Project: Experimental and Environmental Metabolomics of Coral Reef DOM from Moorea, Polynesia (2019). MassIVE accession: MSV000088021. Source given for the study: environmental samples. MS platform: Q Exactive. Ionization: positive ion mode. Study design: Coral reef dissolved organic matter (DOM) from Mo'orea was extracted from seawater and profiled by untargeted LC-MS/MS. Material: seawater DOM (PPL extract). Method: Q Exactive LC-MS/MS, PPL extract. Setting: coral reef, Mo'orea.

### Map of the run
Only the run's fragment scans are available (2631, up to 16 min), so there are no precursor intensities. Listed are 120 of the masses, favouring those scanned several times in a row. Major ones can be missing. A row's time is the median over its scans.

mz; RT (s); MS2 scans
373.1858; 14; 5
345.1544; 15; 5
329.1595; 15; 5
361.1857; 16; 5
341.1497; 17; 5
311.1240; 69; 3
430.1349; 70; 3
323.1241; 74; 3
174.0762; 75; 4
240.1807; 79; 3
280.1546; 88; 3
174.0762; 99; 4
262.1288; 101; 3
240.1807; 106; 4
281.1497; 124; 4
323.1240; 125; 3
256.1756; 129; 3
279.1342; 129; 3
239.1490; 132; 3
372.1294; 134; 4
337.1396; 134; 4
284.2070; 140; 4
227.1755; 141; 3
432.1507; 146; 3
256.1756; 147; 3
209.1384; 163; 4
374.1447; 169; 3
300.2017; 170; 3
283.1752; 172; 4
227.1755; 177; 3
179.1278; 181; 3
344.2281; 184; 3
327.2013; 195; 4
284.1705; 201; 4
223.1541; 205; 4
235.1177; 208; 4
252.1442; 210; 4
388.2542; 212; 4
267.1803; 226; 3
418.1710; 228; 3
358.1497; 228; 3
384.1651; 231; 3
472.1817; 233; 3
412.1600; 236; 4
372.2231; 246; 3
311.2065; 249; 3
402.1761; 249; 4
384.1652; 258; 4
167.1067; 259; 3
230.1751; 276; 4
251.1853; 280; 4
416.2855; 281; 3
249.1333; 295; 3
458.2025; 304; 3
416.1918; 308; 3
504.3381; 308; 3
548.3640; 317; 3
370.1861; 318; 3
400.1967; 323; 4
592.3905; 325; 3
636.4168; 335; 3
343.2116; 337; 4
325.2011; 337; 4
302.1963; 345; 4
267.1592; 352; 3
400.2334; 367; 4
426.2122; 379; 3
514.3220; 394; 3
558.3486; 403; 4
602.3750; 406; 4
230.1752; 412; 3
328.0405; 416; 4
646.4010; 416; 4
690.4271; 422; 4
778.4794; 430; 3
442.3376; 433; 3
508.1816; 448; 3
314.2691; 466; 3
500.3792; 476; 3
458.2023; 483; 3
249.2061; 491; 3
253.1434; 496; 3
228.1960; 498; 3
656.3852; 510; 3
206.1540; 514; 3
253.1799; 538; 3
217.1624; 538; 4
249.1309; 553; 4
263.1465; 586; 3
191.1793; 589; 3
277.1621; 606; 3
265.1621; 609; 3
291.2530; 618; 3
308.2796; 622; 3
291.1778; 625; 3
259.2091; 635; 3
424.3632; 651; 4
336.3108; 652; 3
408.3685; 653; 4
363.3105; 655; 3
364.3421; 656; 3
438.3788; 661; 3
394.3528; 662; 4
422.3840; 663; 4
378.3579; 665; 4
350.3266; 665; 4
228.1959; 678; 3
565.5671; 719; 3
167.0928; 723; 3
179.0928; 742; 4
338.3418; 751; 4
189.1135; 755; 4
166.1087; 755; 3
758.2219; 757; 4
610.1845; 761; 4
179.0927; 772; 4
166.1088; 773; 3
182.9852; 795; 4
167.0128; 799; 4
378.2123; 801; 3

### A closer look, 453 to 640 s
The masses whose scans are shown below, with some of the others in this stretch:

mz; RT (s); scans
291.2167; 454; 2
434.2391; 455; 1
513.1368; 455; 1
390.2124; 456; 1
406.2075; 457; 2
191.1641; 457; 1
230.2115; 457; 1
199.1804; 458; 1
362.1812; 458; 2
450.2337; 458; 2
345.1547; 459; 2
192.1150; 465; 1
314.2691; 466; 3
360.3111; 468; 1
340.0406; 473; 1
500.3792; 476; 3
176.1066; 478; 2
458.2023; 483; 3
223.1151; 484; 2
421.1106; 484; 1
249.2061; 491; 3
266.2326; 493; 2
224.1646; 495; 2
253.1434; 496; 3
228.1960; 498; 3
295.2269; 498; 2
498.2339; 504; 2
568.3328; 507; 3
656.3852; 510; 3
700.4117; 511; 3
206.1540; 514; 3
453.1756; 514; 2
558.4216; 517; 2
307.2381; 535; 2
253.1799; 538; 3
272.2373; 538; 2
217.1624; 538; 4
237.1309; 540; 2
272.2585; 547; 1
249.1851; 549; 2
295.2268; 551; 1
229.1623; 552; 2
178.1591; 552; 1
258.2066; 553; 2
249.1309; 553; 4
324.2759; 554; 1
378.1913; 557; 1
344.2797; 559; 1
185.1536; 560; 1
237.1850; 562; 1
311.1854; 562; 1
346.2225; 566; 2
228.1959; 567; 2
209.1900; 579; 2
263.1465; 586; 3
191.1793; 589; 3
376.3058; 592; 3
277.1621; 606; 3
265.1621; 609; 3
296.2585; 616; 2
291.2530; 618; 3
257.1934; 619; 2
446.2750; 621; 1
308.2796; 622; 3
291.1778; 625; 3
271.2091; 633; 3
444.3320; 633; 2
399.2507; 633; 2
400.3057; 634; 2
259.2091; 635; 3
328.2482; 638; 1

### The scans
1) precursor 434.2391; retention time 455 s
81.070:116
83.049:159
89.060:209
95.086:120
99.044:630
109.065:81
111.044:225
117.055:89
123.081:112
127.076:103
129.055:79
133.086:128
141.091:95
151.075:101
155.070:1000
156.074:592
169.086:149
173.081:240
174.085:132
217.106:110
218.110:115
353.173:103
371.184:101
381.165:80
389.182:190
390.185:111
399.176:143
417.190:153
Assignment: Ion C20H36NO9+, likely [M+NH4]+ of C20H32O9; structure open. (p = 0.93).
Peak assignments: m/z 81.070 C6H9+; m/z 83.049 C5H7O+; m/z 89.060 C4H9O2+; m/z 95.086 C7H11+; m/z 99.044 C5H7O2+; m/z 109.065 C7H9O+; m/z 111.044 C6H7O2+; m/z 117.055 C5H9O3+; m/z 123.081 C8H11O+; m/z 127.076 C7H11O2+; m/z 129.055 C6H9O3+; m/z 133.086 C6H13O3+; m/z 141.091 C8H13O2+; m/z 151.075 C9H11O2+; m/z 155.070 C8H11O3+; m/z 169.086 C9H13O3+; m/z 173.081 C8H13O4+; m/z 217.106 C10H17O5+; m/z 389.182 C18H29O9+ (C2H7N lost)

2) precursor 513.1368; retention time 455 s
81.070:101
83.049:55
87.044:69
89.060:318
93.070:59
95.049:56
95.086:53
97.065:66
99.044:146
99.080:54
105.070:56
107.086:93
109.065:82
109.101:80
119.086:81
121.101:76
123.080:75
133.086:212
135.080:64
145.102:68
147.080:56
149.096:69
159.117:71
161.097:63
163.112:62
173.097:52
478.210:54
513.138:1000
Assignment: [M+Na]+ of C24H26O11; a weak lead is O=C(OCCO)c1ccc(C(=O)OCCOC(=O)c2ccc(C(=O)OCCOCCO)cc2)cc1 or something close to it. This ion alone may not settle the call. (p = 0.51).
Peak assignments: m/z 81.070 C6H9+; m/z 83.049 C5H7O+; m/z 87.044 C4H7O2+; m/z 89.060 C4H9O2+; m/z 93.070 C7H9+; m/z 95.049 C6H7O+; m/z 95.086 C7H11+; m/z 97.065 C6H9O+; m/z 99.044 C5H7O2+; m/z 99.080 C6H11O+; m/z 105.070 C8H9+; m/z 107.086 C8H11+; m/z 109.065 C7H9O+; m/z 109.101 C8H13+; m/z 119.086 C9H11+; m/z 121.101 C9H13+; m/z 123.080 C8H11O+; m/z 133.086 C6H13O3+; m/z 135.080 C9H11O+; m/z 145.102 C11H13+; m/z 147.080 C10H11O+; m/z 149.096 C10H13O+; m/z 159.117 C12H15+; m/z 161.097 C11H13O+; m/z 163.112 C11H15O+; m/z 173.097 C12H13O+; m/z 513.138 C24H26NaO11+ precursor

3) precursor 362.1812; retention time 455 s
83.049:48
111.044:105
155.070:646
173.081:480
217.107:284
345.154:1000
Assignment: Ion C16H28NO8+, likely [M+NH4]+ of C16H24O8; structure open. (p = 0.99).
Peak assignments: m/z 83.049 C5H7O+; m/z 111.044 C6H7O2+; m/z 155.070 C8H11O3+; m/z 173.081 C8H13O4+; m/z 217.107 C10H17O5+; m/z 345.154 C16H25O8+ (NH3 lost)
Structure candidates for C16H24O8 [M+NH4]+, most likely first: 1,4,11,14-tetraoxacycloicosane-5,10,15,20-tetrone, O=C1CCCCC(=O)OCCOC(=O)CCCCC(=O)OCCO1, p=44%; 1,6,11,16-tetraoxacycloicosane-2,5,12,15-tetrone, O=C1CCC(=O)OCCCCOC(=O)CCC(=O)OCCCCO1, p=3%; not listed, p=53%

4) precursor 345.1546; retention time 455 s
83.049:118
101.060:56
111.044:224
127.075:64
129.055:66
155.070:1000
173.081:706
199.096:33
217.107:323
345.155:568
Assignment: Appears at about the same time as scan 3, and the two masses fit one molecule, C16H24O8, as [M+NH4]+ there and [M+H]+ here. That would make the ion C16H25O8+.
Peak assignments: m/z 83.049 C5H7O+; m/z 101.060 C5H9O2+; m/z 111.044 C6H7O2+; m/z 127.075 C7H11O2+; m/z 129.055 C6H9O3+; m/z 155.070 C8H11O3+; m/z 173.081 C8H13O4+; m/z 217.107 C10H17O5+; m/z 345.155 C16H25O8+ precursor

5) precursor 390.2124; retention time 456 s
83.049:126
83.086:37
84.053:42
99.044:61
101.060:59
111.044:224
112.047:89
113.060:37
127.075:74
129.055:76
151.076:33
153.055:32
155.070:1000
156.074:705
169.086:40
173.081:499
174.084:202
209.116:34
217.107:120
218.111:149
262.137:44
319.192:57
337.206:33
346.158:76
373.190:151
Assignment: Ion C18H32NO8+, likely [M+NH4]+ of C18H28O8; structure open. (p = 0.96).
Peak assignments: m/z 83.049 C5H7O+; m/z 99.044 C5H7O2+; m/z 101.060 C5H9O2+; m/z 111.044 C6H7O2+; m/z 127.075 C7H11O2+; m/z 129.055 C6H9O3+; m/z 155.070 C8H11O3+; m/z 169.086 C9H13O3+; m/z 173.081 C8H13O4+; m/z 217.107 C10H17O5+

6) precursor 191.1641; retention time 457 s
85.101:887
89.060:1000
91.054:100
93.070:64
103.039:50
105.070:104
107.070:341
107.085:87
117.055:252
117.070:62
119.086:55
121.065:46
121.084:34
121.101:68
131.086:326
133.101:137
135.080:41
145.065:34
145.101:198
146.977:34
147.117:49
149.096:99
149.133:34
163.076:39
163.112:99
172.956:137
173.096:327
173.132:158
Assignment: Ion C10H23O3+, likely [M+H]+ of C10H22O3; structure open. (p = 0.96).
Peak assignments: m/z 85.101 C6H13+; m/z 89.060 C4H9O2+; m/z 93.070 C7H9+; m/z 107.070 C4H11O3+ (C6H12 lost); m/z 107.085 C8H11+; m/z 121.101 C9H13+
Structure candidates for C10H22O3 [M+H]+, most likely first: 2-[2-(Hexyloxy)ethoxy]ethanol, CCCCCCOCCOCCO, p=28%; 2-[2-(3-methylpentoxy)ethoxy]ethanol, CCC(C)CCOCCOCCO, p=4%; not listed, p=68%

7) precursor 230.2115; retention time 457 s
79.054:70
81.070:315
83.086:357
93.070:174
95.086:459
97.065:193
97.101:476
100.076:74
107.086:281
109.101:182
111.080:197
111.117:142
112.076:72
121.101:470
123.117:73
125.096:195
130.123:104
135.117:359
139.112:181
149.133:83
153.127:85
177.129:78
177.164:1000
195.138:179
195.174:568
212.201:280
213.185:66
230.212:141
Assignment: The ion is C13H28NO2+. (p = 0.99).
Peak assignments: m/z 79.054 C6H7+; m/z 81.070 C6H9+; m/z 83.086 C6H11+; m/z 93.070 C7H9+; m/z 95.086 C7H11+; m/z 97.065 C6H9O+; m/z 97.101 C7H13+; m/z 100.076 C5H10NO+; m/z 107.086 C8H11+; m/z 109.101 C8H13+; m/z 111.080 C7H11O+; m/z 111.117 C8H15+; m/z 112.076 C6H10NO+; m/z 121.101 C9H13+; m/z 123.117 C9H15+; m/z 125.096 C8H13O+; m/z 130.123 C7H16NO+; m/z 135.117 C10H15+; m/z 149.133 C11H17+; m/z 153.127 C10H17O+; m/z 177.164 C13H21+ (2 H2O + NH3 lost); m/z 195.174 C13H23O+ (H2O + NH3 lost); m/z 212.201 C13H26NO+ (H2O lost); m/z 213.185 C13H25O2+ (NH3 lost); m/z 230.212 C13H28NO2+ precursor

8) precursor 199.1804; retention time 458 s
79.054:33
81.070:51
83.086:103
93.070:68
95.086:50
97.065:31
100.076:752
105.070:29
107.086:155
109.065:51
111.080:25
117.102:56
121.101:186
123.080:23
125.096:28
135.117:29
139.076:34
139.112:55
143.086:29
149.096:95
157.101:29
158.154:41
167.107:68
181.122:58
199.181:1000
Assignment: Ion C11H23N2O+, likely [M+H]+ of C11H22N2O; structure open. (p = 0.95).
Peak assignments: m/z 79.054 C6H7+; m/z 81.070 C6H9+; m/z 83.086 C6H11+; m/z 93.070 C7H9+; m/z 95.086 C7H11+; m/z 97.065 C6H9O+; m/z 100.076 C5H10NO+ (C6H13N lost); m/z 107.086 C8H11+; m/z 109.065 C7H9O+; m/z 117.102 C5H13N2O+ (C6H10 lost); m/z 121.101 C9H13+; m/z 139.112 C9H15O+ (C2H8N2 lost); m/z 158.154 C9H20NO+ (C2H3N lost); m/z 199.181 C11H23N2O+ precursor

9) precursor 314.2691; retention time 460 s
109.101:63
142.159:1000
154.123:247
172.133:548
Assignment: The ion is C18H36NO3+. (p = 0.99).
Peak assignments: m/z 109.101 C8H13+; m/z 142.159 C9H20N+; m/z 154.123 C9H16NO+; m/z 172.133 C9H18NO2+

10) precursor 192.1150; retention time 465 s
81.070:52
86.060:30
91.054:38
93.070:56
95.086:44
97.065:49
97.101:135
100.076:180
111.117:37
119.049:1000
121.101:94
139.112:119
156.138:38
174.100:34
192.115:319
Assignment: Small ions: 139.112 C9H15O+, 121.101 C9H13+, 100.076 C5H10NO+, 97.101 C7H13+, 93.070 C7H9+, 81.070 C6H9+. No formula scored well. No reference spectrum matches.

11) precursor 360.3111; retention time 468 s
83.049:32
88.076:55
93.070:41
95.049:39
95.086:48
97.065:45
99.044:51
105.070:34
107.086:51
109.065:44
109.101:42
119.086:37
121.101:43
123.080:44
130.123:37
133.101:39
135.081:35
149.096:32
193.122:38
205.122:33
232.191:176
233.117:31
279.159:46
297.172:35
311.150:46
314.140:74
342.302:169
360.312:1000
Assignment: Best ion formula, uncertain: C20H42NO4+. (p = 0.57).
Peak assignments: m/z 83.049 C5H7O+; m/z 88.076 C4H10NO+; m/z 93.070 C7H9+; m/z 95.049 C6H7O+; m/z 95.086 C7H11+; m/z 97.065 C6H9O+; m/z 99.044 C5H7O2+; m/z 105.070 C8H9+; m/z 107.086 C8H11+; m/z 109.065 C7H9O+; m/z 109.101 C8H13+; m/z 119.086 C9H11+; m/z 121.101 C9H13+; m/z 123.080 C8H11O+; m/z 130.123 C7H16NO+; m/z 133.101 C10H13+; m/z 135.081 C9H11O+; m/z 149.096 C10H13O+; m/z 193.122 C12H17O2+; m/z 232.191 C12H26NO3+; m/z 360.312 C20H42NO4+ precursor

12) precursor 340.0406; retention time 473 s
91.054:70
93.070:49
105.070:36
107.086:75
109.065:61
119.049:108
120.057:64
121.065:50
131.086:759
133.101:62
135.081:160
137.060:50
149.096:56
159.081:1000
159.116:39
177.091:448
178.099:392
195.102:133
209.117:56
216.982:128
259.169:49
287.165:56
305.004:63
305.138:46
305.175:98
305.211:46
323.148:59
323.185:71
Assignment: Small ions: 137.060 C8H9O2+, 135.081 C9H11O+, 133.101 C10H13+, 131.086 C10H11+, 109.065 C7H9O+, 107.086 C8H11+, 91.054 C7H7+. Candidate ion formulas, none certain: C15H15ClNO4S+, score 0.42. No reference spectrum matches.

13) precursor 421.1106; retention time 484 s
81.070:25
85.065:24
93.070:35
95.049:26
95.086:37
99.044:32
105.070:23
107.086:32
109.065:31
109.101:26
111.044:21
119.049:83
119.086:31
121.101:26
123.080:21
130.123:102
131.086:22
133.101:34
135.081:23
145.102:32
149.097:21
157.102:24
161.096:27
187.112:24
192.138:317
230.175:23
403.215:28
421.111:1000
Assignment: The ion is C18H22NaO10+. This ion alone may not settle the call.

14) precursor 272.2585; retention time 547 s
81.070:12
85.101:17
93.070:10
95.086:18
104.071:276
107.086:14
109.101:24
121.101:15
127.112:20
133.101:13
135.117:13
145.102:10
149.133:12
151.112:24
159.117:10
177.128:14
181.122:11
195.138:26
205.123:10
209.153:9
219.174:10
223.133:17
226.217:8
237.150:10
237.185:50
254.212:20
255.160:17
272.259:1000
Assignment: Ion C16H34NO2+, likely [M+H]+ of C16H33NO2; structure open. (p = 0.76).
Peak assignments: m/z 81.070 C6H9+; m/z 85.101 C6H13+; m/z 95.086 C7H11+; m/z 104.071 C4H10NO2+; m/z 107.086 C8H11+; m/z 109.101 C8H13+; m/z 121.101 C9H13+; m/z 127.112 C8H15O+; m/z 133.101 C10H13+; m/z 135.117 C10H15+; m/z 149.133 C11H17+; m/z 272.259 C16H34NO2+ precursor

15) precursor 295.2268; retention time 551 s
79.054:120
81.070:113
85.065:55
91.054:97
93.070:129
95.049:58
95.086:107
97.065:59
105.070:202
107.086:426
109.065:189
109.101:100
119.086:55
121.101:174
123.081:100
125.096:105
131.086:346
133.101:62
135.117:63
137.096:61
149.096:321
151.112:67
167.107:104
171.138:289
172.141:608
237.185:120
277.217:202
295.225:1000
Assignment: The ion is C18H31O3+. (p = 1.00).
Peak assignments: m/z 79.054 C6H7+; m/z 81.070 C6H9+; m/z 85.065 C5H9O+; m/z 91.054 C7H7+; m/z 93.070 C7H9+; m/z 95.049 C6H7O+; m/z 95.086 C7H11+; m/z 97.065 C6H9O+; m/z 105.070 C8H9+; m/z 107.086 C8H11+; m/z 109.065 C7H9O+; m/z 109.101 C8H13+; m/z 119.086 C9H11+; m/z 121.101 C9H13+; m/z 123.081 C8H11O+; m/z 125.096 C8H13O+; m/z 131.086 C10H11+; m/z 133.101 C10H13+; m/z 135.117 C10H15+; m/z 137.096 C9H13O+; m/z 149.096 C10H13O+; m/z 151.112 C10H15O+; m/z 167.107 C10H15O2+; m/z 171.138 C10H19O2+; m/z 237.185 C15H25O2+ (C3H6O lost); m/z 277.217 C18H29O2+ (H2O lost); m/z 295.225 C18H31O3+ precursor

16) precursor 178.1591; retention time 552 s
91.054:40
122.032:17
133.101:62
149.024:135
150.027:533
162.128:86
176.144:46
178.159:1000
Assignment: The ion is C12H20N+.

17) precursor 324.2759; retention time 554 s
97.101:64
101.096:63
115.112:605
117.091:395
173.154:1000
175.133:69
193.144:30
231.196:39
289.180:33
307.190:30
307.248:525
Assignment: Small ions: 117.091 C6H13O2+, 115.112 C7H15O+, 101.096 C6H13O+, 97.101 C7H13+. No formula scored well. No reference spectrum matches.

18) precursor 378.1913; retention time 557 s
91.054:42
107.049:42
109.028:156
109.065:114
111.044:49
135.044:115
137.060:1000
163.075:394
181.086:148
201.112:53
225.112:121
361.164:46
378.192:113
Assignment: [M+NH4]+ of C20H24O6; best candidate, uncertain: Dibenzo-18-crown-6, c1ccc2c(c1)OCCOCCOc1ccccc1OCCOCCO2. (p = 0.69). Class: Organooxygen compounds.
Peak assignments: m/z 91.054 C7H7+; m/z 107.049 C7H7O+; m/z 109.028 C6H5O2+; m/z 109.065 C7H9O+; m/z 111.044 C6H7O2+; m/z 135.044 C8H7O2+; m/z 137.060 C8H9O2+; m/z 163.075 C10H11O2+; m/z 181.086 C10H13O3+; m/z 201.112 C10H17O4+; m/z 225.112 C12H17O4+; m/z 361.164 C20H25O6+ (NH3 lost); m/z 378.192 C20H28NO6+ precursor
Structure candidates for C20H24O6 [M+NH4]+, most likely first: Dibenzo-18-crown-6, c1ccc2c(c1)OCCOCCOc1ccccc1OCCOCCO2, p=69%; c1ccc2c(c1)OCCOCCOCCOc1ccccc1OCCO2, p=7%; not listed, p=24%

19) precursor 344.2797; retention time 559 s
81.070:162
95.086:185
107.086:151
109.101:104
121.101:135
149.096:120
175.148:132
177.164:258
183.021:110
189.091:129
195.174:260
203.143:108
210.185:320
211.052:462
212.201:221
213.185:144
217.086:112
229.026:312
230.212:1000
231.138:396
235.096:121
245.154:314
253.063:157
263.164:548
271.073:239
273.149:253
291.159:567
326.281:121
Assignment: The ion is C19H38NO4+. This scan alone may not settle the call.

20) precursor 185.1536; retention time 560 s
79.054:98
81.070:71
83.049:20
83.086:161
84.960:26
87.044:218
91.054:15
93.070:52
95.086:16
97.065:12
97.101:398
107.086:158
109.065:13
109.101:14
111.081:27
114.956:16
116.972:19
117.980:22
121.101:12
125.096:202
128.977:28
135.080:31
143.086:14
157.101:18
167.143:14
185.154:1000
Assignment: Ion C11H21O2+, likely [M+H]+ of C11H20O2; structure open. (p = 0.81).
Peak assignments: m/z 79.054 C6H7+; m/z 81.070 C6H9+; m/z 83.049 C5H7O+; m/z 83.086 C6H11+; m/z 87.044 C4H7O2+ (C7H14 lost); m/z 93.070 C7H9+; m/z 95.086 C7H11+ (C4H10O2 lost); m/z 97.101 C7H13+ (C4H8O2 lost); m/z 107.086 C8H11+; m/z 111.081 C7H11O+ (C4H10O lost); m/z 125.096 C8H13O+ (C3H8O lost); m/z 185.154 C11H21O2+ precursor

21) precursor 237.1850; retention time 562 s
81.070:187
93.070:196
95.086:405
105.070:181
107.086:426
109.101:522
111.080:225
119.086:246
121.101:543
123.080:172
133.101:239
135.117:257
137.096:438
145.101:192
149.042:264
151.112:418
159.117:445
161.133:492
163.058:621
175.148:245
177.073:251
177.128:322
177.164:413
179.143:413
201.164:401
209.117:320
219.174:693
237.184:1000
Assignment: Ion C15H25O2+, likely [M+H]+ of C15H24O2; structure open. (p = 0.86).
Peak assignments: m/z 81.070 C6H9+; m/z 93.070 C7H9+; m/z 95.086 C7H11+; m/z 105.070 C8H9+; m/z 107.086 C8H11+; m/z 109.101 C8H13+; m/z 111.080 C7H11O+; m/z 119.086 C9H11+; m/z 121.101 C9H13+; m/z 123.080 C8H11O+; m/z 133.101 C10H13+; m/z 135.117 C10H15+; m/z 137.096 C9H13O+; m/z 151.112 C10H15O+ (C5H10O lost); m/z 159.117 C12H15+; m/z 161.133 C12H17+ (C3H8O2 lost); m/z 175.148 C13H19+ (C2H6O2 lost); m/z 177.128 C12H17O+ (C3H8O lost); m/z 177.164 C13H21+ (C2H4O2 lost); m/z 179.143 C12H19O+ (C3H6O lost); m/z 201.164 C15H21+ (2 H2O lost); m/z 219.174 C15H23O+ (H2O lost); m/z 237.184 C15H25O2+ precursor

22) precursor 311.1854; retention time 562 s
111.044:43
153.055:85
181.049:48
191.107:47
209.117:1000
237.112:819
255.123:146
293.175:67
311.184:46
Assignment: Ion C17H27O5+, likely [M+H]+ of C17H26O5; structure open. (p = 0.83).
Peak assignments: m/z 111.044 C6H7O2+; m/z 153.055 C8H9O3+; m/z 181.049 C9H9O4+; m/z 191.107 C12H15O2+; m/z 209.117 C12H17O3+; m/z 237.112 C13H17O4+ (C4H10O lost); m/z 255.123 C13H19O5+ (C4H8 lost); m/z 293.175 C17H25O4+ (H2O lost); m/z 311.184 C17H27O5+ precursor

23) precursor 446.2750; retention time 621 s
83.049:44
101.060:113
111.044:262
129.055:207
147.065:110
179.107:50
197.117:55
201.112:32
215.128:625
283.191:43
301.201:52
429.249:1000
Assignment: The ion is C22H40NO8+. (p = 1.00).
Peak assignments: m/z 83.049 C5H7O+; m/z 101.060 C5H9O2+; m/z 111.044 C6H7O2+; m/z 129.055 C6H9O3+; m/z 147.065 C6H11O4+; m/z 179.107 C11H15O2+; m/z 197.117 C11H17O3+; m/z 215.128 C11H19O4+; m/z 283.191 C16H27O4+; m/z 301.201 C16H29O5+; m/z 429.249 C22H37O8+ (NH3 lost)

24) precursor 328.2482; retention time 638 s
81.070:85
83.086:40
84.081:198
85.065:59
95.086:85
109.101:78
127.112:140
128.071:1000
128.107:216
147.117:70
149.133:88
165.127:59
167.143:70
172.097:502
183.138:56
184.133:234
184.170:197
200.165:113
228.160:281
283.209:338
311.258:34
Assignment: Ion C18H34NO4+, likely [M+H]+ of C18H33NO4; structure open. (p = 0.79).
Peak assignments: m/z 81.070 C6H9+; m/z 83.086 C6H11+; m/z 84.081 C5H10N+; m/z 85.065 C5H9O+; m/z 95.086 C7H11+; m/z 109.101 C8H13+; m/z 127.112 C8H15O+; m/z 128.071 C6H10NO2+; m/z 128.107 C7H14NO+; m/z 147.117 C11H15+; m/z 149.133 C11H17+; m/z 165.127 C11H17O+; m/z 167.143 C11H19O+; m/z 172.097 C8H14NO3+; m/z 183.138 C11H19O2+; m/z 184.133 C10H18NO2+; m/z 184.170 C11H22NO+; m/z 200.165 C11H22NO2+; m/z 228.160 C12H22NO3+

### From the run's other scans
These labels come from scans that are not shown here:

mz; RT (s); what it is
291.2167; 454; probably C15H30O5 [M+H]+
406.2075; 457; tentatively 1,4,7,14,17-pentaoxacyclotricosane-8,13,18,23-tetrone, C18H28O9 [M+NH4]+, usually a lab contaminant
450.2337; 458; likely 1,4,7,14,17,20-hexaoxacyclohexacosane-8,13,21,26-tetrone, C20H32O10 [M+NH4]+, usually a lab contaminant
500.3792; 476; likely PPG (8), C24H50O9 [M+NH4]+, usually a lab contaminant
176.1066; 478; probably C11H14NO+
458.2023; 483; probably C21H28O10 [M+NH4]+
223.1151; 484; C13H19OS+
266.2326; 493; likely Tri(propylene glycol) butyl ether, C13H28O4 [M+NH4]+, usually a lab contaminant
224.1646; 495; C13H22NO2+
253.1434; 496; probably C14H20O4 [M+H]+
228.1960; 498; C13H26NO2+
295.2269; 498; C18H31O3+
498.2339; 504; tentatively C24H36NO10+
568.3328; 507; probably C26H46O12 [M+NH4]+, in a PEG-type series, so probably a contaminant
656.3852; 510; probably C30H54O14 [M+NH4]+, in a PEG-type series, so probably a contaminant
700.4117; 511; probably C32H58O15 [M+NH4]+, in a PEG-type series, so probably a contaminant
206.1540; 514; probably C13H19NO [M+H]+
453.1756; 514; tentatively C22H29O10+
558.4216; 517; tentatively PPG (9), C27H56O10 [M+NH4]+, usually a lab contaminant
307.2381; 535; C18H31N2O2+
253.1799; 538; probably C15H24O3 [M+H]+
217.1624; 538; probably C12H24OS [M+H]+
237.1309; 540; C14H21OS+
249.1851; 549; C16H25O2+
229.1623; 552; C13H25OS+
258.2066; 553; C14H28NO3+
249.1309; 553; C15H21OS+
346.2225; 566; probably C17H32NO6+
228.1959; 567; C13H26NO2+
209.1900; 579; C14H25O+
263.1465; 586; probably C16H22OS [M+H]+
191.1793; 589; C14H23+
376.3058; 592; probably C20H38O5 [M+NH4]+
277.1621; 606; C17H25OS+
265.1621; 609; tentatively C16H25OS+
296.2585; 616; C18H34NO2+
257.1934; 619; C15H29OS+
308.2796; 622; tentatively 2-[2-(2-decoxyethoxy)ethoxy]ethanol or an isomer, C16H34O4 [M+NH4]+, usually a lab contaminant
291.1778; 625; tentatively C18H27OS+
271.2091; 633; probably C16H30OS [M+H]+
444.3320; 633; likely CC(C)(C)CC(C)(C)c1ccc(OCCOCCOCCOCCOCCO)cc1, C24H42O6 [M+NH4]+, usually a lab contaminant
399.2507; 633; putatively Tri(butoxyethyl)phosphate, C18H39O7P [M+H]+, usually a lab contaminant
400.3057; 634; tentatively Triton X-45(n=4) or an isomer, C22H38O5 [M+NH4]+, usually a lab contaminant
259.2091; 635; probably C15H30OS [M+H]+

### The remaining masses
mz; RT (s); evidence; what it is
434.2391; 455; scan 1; probably C20H32O9 [M+NH4]+
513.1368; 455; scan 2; tentatively O=C(OCCO)c1ccc(C(=O)OCCOC(=O)c2ccc(C(=O)OCCOCCO)cc2)cc1 or an isomer, C24H26O11 [M+Na]+, usually a lab contaminant
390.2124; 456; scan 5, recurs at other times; probably C18H28O8 [M+NH4]+ (perhaps background, or a peak's tail)
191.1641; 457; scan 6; probably C10H22O3 [M+H]+
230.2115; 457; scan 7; C13H28NO2+
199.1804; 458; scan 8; probably C11H22N2O [M+H]+
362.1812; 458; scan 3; probably C16H24O8 [M+NH4]+
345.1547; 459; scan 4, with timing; probably [M+H]+ of the molecule that gives 362.1812 (C16H24O8)
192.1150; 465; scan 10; unlabelled
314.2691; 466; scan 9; C18H36NO3+
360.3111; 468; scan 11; tentatively C20H42NO4+
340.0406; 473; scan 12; unlabelled
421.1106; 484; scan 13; probably C18H22NaO10+
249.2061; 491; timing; probably [M+H]+ of the molecule that gives 266.2326 (likely Tri(propylene glycol) butyl ether), usually a lab contaminant
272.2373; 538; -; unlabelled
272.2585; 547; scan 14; probably C16H33NO2 [M+H]+
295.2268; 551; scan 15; C18H31O3+
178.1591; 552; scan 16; probably C12H20N+
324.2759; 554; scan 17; unlabelled
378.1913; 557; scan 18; tentatively Dibenzo-18-crown-6, C20H24O6 [M+NH4]+, usually a lab contaminant
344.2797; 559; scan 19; probably C19H38NO4+
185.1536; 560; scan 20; probably C11H20O2 [M+H]+
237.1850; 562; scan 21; probably C15H24O2 [M+H]+
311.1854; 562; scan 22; probably C17H26O5 [M+H]+
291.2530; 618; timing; probably [M+H]+ of the molecule that gives 308.2796 (tentatively 2-[2-(2-decoxyethoxy)ethoxy]ethanol or an isomer), usually a lab contaminant
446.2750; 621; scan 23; C22H40NO8+
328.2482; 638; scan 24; probably C18H33NO4 [M+H]+

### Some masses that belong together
- At 458 s, 2 masses probably come from one molecule, C16H24O8: 362.1812 [M+NH4]+ and 345.1547 [M+H]+.
- At 493 s, 2 masses probably come from one molecule, likely Tri(propylene glycol) butyl ether (C13H28O4), usually a lab contaminant: 266.2326 [M+NH4]+ and 249.2061 [M+H]+.
- At 622 s, 2 masses probably come from one molecule, tentatively 2-[2-(2-decoxyethoxy)ethoxy]ethanol or an isomer (C16H34O4), usually a lab contaminant: 308.2796 [M+NH4]+ and 291.2530 [M+H]+.